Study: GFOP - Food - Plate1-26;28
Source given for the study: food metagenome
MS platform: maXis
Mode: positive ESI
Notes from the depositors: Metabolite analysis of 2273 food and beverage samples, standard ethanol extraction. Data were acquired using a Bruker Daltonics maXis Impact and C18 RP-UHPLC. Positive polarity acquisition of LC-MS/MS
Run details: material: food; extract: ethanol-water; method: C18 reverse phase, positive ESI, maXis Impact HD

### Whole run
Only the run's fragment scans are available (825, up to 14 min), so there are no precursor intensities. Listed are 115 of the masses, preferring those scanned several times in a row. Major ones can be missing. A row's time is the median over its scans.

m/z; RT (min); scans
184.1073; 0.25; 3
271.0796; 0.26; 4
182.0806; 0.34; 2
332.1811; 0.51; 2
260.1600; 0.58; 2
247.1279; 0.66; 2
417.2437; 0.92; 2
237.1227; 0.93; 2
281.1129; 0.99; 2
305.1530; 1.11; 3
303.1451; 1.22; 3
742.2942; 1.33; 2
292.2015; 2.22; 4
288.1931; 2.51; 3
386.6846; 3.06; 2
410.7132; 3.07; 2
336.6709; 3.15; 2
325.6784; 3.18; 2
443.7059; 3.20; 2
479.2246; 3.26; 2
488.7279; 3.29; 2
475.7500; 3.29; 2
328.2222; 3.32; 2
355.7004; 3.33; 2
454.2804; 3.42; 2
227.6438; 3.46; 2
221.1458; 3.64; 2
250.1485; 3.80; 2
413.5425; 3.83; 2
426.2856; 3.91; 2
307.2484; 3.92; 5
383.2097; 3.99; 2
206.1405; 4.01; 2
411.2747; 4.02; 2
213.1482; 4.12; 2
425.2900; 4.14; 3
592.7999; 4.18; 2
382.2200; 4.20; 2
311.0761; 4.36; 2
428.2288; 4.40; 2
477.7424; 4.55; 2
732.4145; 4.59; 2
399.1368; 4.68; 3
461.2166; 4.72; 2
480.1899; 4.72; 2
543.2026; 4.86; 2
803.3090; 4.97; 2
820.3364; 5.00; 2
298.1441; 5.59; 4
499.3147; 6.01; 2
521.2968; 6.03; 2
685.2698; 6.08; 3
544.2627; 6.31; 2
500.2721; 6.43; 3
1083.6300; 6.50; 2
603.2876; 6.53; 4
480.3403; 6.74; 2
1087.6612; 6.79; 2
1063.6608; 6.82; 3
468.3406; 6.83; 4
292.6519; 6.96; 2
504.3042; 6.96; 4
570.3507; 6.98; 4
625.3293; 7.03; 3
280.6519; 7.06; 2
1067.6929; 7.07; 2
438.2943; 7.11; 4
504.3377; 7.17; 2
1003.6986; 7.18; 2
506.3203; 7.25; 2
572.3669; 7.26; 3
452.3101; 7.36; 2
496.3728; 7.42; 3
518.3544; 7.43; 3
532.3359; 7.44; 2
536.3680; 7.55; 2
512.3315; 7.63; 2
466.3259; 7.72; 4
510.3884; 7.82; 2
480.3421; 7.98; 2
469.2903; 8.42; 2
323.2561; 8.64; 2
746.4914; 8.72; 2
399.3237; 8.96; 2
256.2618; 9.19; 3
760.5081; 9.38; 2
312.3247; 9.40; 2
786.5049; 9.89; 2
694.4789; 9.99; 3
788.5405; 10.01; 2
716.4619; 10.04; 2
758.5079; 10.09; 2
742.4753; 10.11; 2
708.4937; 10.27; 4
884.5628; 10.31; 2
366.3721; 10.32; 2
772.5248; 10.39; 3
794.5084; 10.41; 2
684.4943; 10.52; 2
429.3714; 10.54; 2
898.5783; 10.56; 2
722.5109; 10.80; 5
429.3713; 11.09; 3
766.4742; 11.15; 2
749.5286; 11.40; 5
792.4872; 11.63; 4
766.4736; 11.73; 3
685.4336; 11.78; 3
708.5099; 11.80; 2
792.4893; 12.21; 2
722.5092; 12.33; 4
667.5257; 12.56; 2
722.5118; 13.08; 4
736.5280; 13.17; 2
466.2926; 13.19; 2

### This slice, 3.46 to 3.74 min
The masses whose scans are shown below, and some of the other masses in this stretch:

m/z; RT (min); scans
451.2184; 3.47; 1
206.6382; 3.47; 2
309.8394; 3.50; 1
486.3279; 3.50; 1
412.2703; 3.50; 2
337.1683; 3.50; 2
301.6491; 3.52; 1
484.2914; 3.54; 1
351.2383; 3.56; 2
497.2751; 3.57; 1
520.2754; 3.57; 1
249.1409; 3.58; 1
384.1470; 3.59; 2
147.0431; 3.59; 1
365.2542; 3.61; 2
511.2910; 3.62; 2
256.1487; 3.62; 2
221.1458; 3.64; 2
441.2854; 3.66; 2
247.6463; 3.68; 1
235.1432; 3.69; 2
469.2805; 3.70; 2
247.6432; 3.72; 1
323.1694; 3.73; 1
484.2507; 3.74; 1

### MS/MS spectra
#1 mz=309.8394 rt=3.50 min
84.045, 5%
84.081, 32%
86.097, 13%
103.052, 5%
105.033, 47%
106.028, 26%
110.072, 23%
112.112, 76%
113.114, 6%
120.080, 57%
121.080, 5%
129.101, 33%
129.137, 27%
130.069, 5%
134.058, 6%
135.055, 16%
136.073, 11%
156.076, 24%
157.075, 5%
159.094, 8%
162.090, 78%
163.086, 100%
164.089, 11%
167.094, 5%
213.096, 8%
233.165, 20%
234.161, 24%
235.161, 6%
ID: Low-mass fragments fit 86.097 C5H12N+, 84.081 C5H10N+. Often a marker: 84.081 (lysine or pipecolate immonium); isomers are possible. No confident formula. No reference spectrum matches.

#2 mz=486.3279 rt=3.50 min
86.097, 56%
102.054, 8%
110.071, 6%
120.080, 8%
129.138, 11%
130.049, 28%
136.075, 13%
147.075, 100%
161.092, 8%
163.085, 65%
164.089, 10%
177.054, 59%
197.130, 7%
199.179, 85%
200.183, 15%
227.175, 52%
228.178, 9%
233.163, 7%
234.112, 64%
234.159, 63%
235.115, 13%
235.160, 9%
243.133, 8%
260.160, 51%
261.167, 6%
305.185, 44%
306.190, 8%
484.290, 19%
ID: Low-mass fragments fit 136.075 C8H10NO+, 130.049 C5H8NO3+, 129.138 C7H17N2+, 120.080 C8H10N+, 86.097 C5H12N+. Often a marker: 86.097 (leucine or isoleucine immonium); isomers are possible. Candidate ion formulas, none certain: C28H44N3O4+, score 0.09. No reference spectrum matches.

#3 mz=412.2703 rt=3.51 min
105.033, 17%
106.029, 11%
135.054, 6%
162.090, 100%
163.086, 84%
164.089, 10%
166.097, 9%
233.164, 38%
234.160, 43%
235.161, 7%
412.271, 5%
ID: Assigned product ions: 163.086 C9H11N2O+, 162.090 C10H12NO+. Likely formula C23H33N5O2 ([M+H]+, ion C23H34N5O2+). Confidence 0.99. Class: Pyridines and derivatives.

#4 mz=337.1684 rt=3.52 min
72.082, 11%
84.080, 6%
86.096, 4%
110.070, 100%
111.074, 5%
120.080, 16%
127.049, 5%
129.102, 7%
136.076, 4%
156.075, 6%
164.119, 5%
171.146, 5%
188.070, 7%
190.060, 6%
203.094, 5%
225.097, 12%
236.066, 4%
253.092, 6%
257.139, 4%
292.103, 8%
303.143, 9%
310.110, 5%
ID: Tentative composition C15H26N2NaO5+. Another ion of the same compound would help confirm this. Confidence 0.68.

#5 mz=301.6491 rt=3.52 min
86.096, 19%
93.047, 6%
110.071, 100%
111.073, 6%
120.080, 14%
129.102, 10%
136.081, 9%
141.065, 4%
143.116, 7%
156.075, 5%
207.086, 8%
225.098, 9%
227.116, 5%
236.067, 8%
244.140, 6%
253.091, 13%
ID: Low-mass fragments fit 86.096 C5H12N+. Often a marker: 86.096 (leucine or isoleucine immonium); isomers are possible. No confident formula. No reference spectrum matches.

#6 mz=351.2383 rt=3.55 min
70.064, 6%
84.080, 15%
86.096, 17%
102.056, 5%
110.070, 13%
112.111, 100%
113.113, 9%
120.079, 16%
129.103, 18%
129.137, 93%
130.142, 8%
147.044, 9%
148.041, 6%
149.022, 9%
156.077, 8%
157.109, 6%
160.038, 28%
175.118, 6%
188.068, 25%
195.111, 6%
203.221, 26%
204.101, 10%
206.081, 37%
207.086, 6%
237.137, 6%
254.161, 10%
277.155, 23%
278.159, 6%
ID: Likely formula C18H30N4O3 ([M+H]+, ion C18H31N4O3+). Confidence 0.95. Class: Benzene and substituted derivatives.
Candidates for C18H30N4O3 [M+H]+, with the chance of each: NCCCNCCCCNCCCNC(=O)c1ccccc1C(=O)O (in silico), p=0.21; none of these, p=0.79

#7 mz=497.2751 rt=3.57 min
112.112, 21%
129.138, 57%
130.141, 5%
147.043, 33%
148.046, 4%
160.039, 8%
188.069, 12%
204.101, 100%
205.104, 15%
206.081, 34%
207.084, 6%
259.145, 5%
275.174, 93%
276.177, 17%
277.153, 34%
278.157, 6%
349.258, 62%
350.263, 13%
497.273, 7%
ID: Low-mass fragments fit 129.138 C7H17N2+, 112.112 C7H14N+. No confident formula. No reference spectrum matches.

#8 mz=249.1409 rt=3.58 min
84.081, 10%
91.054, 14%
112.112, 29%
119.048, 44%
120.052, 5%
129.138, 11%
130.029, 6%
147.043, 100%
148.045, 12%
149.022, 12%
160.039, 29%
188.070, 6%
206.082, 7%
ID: Low-mass fragments fit 112.112 C7H14N+, 91.054 C7H7+, 84.081 C5H10N+. No confident formula. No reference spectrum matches.

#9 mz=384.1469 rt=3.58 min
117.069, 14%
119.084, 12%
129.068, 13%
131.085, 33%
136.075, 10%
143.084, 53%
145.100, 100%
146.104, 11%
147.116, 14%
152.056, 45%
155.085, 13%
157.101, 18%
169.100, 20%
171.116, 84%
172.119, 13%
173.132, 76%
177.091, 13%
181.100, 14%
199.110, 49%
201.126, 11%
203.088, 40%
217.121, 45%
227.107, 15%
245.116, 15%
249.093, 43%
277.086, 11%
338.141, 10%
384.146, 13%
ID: Assigned product ions: 217.121 C14H17O2+, 199.110 C14H15O+, 173.132 C13H17+, 171.116 C13H15+, 145.100 C11H13+, 143.084 C11H11+. Likely formula C18H25NO6S ([M+H]+, ion C18H26NO6S+). Confidence 0.82.

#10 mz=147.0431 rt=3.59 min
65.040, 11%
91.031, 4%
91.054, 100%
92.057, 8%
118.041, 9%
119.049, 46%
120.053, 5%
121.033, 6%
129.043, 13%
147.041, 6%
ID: Fragment formulas: 119.049 C8H7O+, 91.054 C7H7+. Composition C9H7O2+; not identified further. Confidence 1.00.

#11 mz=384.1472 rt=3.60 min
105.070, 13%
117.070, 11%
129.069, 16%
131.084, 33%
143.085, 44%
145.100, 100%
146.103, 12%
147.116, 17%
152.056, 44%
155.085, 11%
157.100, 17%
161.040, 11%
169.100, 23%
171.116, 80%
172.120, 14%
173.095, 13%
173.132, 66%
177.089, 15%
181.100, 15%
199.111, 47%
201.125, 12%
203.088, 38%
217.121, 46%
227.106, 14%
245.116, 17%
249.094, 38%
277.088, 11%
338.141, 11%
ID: Mass differences fit CH2O2 to 338.141. Peaks explained: 171.116 C13H15+, 145.100 C11H13+. Likely formula C18H25NO6S ([M+H]+, ion C18H26NO6S+). Confidence 0.82.

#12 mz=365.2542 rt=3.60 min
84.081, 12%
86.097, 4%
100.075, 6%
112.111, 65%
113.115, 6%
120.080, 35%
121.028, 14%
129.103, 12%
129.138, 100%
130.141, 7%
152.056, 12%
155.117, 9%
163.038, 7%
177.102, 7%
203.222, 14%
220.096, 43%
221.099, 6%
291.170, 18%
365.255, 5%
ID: Likely formula C19H32N4O3 ([M+H]+, ion C19H33N4O3+). Confidence 0.75.

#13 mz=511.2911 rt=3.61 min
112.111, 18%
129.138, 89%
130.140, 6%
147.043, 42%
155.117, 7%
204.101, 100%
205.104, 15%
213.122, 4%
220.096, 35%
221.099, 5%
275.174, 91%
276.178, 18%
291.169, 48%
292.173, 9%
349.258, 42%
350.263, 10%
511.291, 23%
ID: Assigned product ions: 275.174 C16H23N2O2+, 204.101 C12H14NO2+, 147.043 C9H7O2+, 129.138 C7H17N2+. Likely formula C28H38N4O5 ([M+H]+, ion C28H39N4O5+). Confidence 0.97. Class: Cinnamic acids and derivatives.
Candidates for C28H38N4O5 [M+H]+, with the chance of each: NCCCNCCCCNCCCN(C(=O)C=Cc1ccc(O)cc1)C(=O)C=Cc1ccc(O)c(O)c1, p=0.27; O=C(C=Cc1ccc(O)cc1)NCCCNCCCCNCCCNC(=O)C=Cc1ccc(O)c(O)c1 (in silico), p=0.07; none of these, p=0.66

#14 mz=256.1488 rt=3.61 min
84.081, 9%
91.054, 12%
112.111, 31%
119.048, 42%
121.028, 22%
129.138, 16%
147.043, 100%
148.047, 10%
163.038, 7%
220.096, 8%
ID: Low-mass fragments fit 129.138 C7H17N2+, 112.111 C7H14N+, 91.054 C7H7+, 84.081 C5H10N+. No confident formula. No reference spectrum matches.

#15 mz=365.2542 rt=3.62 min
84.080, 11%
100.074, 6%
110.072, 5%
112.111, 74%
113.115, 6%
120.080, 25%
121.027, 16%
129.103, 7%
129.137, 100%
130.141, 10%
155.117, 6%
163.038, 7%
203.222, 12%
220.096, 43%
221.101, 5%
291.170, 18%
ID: Assigned product ions: 291.170 C16H23N2O3+, 220.096 C12H14NO3+, 129.137 C7H17N2+, 121.027 C7H5O2+, 120.080 C8H10N+, 112.111 C7H14N+. Likely formula C19H32N4O3 ([M+H]+, ion C19H33N4O3+). Confidence 0.76.

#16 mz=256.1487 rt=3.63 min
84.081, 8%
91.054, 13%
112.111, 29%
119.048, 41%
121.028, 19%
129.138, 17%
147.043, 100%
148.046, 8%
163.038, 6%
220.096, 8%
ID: Low-mass fragments fit 129.138 C7H17N2+, 112.111 C7H14N+, 91.054 C7H7+, 84.081 C5H10N+. No confident formula. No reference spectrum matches.

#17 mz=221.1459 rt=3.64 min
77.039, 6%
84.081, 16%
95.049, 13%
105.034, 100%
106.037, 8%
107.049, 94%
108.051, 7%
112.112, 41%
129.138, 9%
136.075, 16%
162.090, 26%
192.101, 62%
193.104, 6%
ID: No confident formula. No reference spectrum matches.

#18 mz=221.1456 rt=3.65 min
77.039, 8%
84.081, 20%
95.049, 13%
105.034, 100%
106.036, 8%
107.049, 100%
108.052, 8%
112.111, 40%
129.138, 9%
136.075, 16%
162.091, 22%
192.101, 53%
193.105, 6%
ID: No confident formula. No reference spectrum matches.

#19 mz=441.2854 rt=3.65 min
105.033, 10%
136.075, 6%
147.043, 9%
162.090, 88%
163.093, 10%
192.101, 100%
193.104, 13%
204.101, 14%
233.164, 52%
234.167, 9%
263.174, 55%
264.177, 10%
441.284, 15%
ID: Assigned ions: 263.174 C15H23N2O2+, 233.164 C14H21N2O+, 204.101 C12H14NO2+, 192.101 C11H14NO2+, 162.090 C10H12NO+, 105.033 C7H5O+. Likely formula C25H36N4O3 ([M+H]+, ion C25H37N4O3+). Confidence 0.93. Class: Benzene and substituted derivatives.
Candidates for C25H36N4O3 [M+H]+, with the chance of each: O=C(Cc1ccc(O)cc1)NCCCNCCCCNCCCNC(=O)c1ccccc1 (in silico), p=0.11; none of these, p=0.89

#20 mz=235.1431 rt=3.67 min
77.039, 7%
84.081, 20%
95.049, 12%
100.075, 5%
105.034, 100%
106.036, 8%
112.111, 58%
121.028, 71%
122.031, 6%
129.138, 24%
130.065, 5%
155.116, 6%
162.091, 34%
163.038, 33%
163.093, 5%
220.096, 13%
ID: Candidate ion formulas, none certain: C13H19N2O2+, score 0.51. The first would be C13H18N2O2 as [M+H]+. Under C13H19N2O2+: fragment formulas: 162.091 C10H12NO+, 121.028 C7H5O2+, 112.111 C7H14N+, 105.034 C7H5O+, 95.049 C6H7O+, 84.081 C5H10N+. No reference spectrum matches.

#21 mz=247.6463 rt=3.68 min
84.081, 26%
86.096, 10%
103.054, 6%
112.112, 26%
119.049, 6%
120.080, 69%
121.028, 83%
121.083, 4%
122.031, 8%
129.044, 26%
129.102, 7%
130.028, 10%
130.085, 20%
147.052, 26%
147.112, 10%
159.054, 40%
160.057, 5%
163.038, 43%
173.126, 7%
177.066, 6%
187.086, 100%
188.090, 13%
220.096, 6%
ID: No confident formula. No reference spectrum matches.

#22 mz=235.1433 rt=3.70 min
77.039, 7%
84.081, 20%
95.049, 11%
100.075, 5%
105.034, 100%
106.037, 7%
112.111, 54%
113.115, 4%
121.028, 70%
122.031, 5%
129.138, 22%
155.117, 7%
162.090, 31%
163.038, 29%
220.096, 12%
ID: Low-mass fragments fit 129.138 C7H17N2+, 112.111 C7H14N+, 84.081 C5H10N+. Often a marker: 84.081 (lysine or pipecolate immonium); isomers are possible. Candidate ion formulas, none certain: C13H19N2O2+, score 0.38. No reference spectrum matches.

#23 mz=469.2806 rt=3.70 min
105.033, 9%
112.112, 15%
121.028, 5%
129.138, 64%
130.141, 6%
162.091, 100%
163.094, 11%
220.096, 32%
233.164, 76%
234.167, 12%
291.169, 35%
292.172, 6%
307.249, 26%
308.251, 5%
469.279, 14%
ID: Peaks explained: 233.164 C14H21N2O+, 162.091 C10H12NO+. Likely formula C26H36N4O4 ([M+H]+, ion C26H37N4O4+). Confidence 0.91. Class: Benzene and substituted derivatives.

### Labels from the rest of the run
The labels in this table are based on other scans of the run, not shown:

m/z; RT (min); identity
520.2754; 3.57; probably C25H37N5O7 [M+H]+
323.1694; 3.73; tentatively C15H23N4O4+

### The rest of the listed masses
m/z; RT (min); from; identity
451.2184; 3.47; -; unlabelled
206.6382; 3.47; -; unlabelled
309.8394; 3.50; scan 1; unlabelled
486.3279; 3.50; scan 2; unlabelled
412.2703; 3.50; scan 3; probably C23H33N5O2 [M+H]+
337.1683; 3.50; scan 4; tentatively C15H26N2NaO5+
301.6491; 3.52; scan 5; unlabelled
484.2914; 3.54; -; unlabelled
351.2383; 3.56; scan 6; probably C18H30N4O3 [M+H]+
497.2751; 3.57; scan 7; unlabelled
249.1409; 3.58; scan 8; unlabelled
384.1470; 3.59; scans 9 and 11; probably C18H25NO6S [M+H]+
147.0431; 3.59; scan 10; C9H7O2+
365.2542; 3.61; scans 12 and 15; probably C19H32N4O3 [M+H]+
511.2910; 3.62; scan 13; probably C28H38N4O5 [M+H]+
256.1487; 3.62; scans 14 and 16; unlabelled
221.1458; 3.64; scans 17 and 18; unlabelled
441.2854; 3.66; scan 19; probably C25H36N4O3 [M+H]+
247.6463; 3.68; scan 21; unlabelled
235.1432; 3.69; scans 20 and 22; unlabelled
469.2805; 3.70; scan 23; probably C26H36N4O4 [M+H]+
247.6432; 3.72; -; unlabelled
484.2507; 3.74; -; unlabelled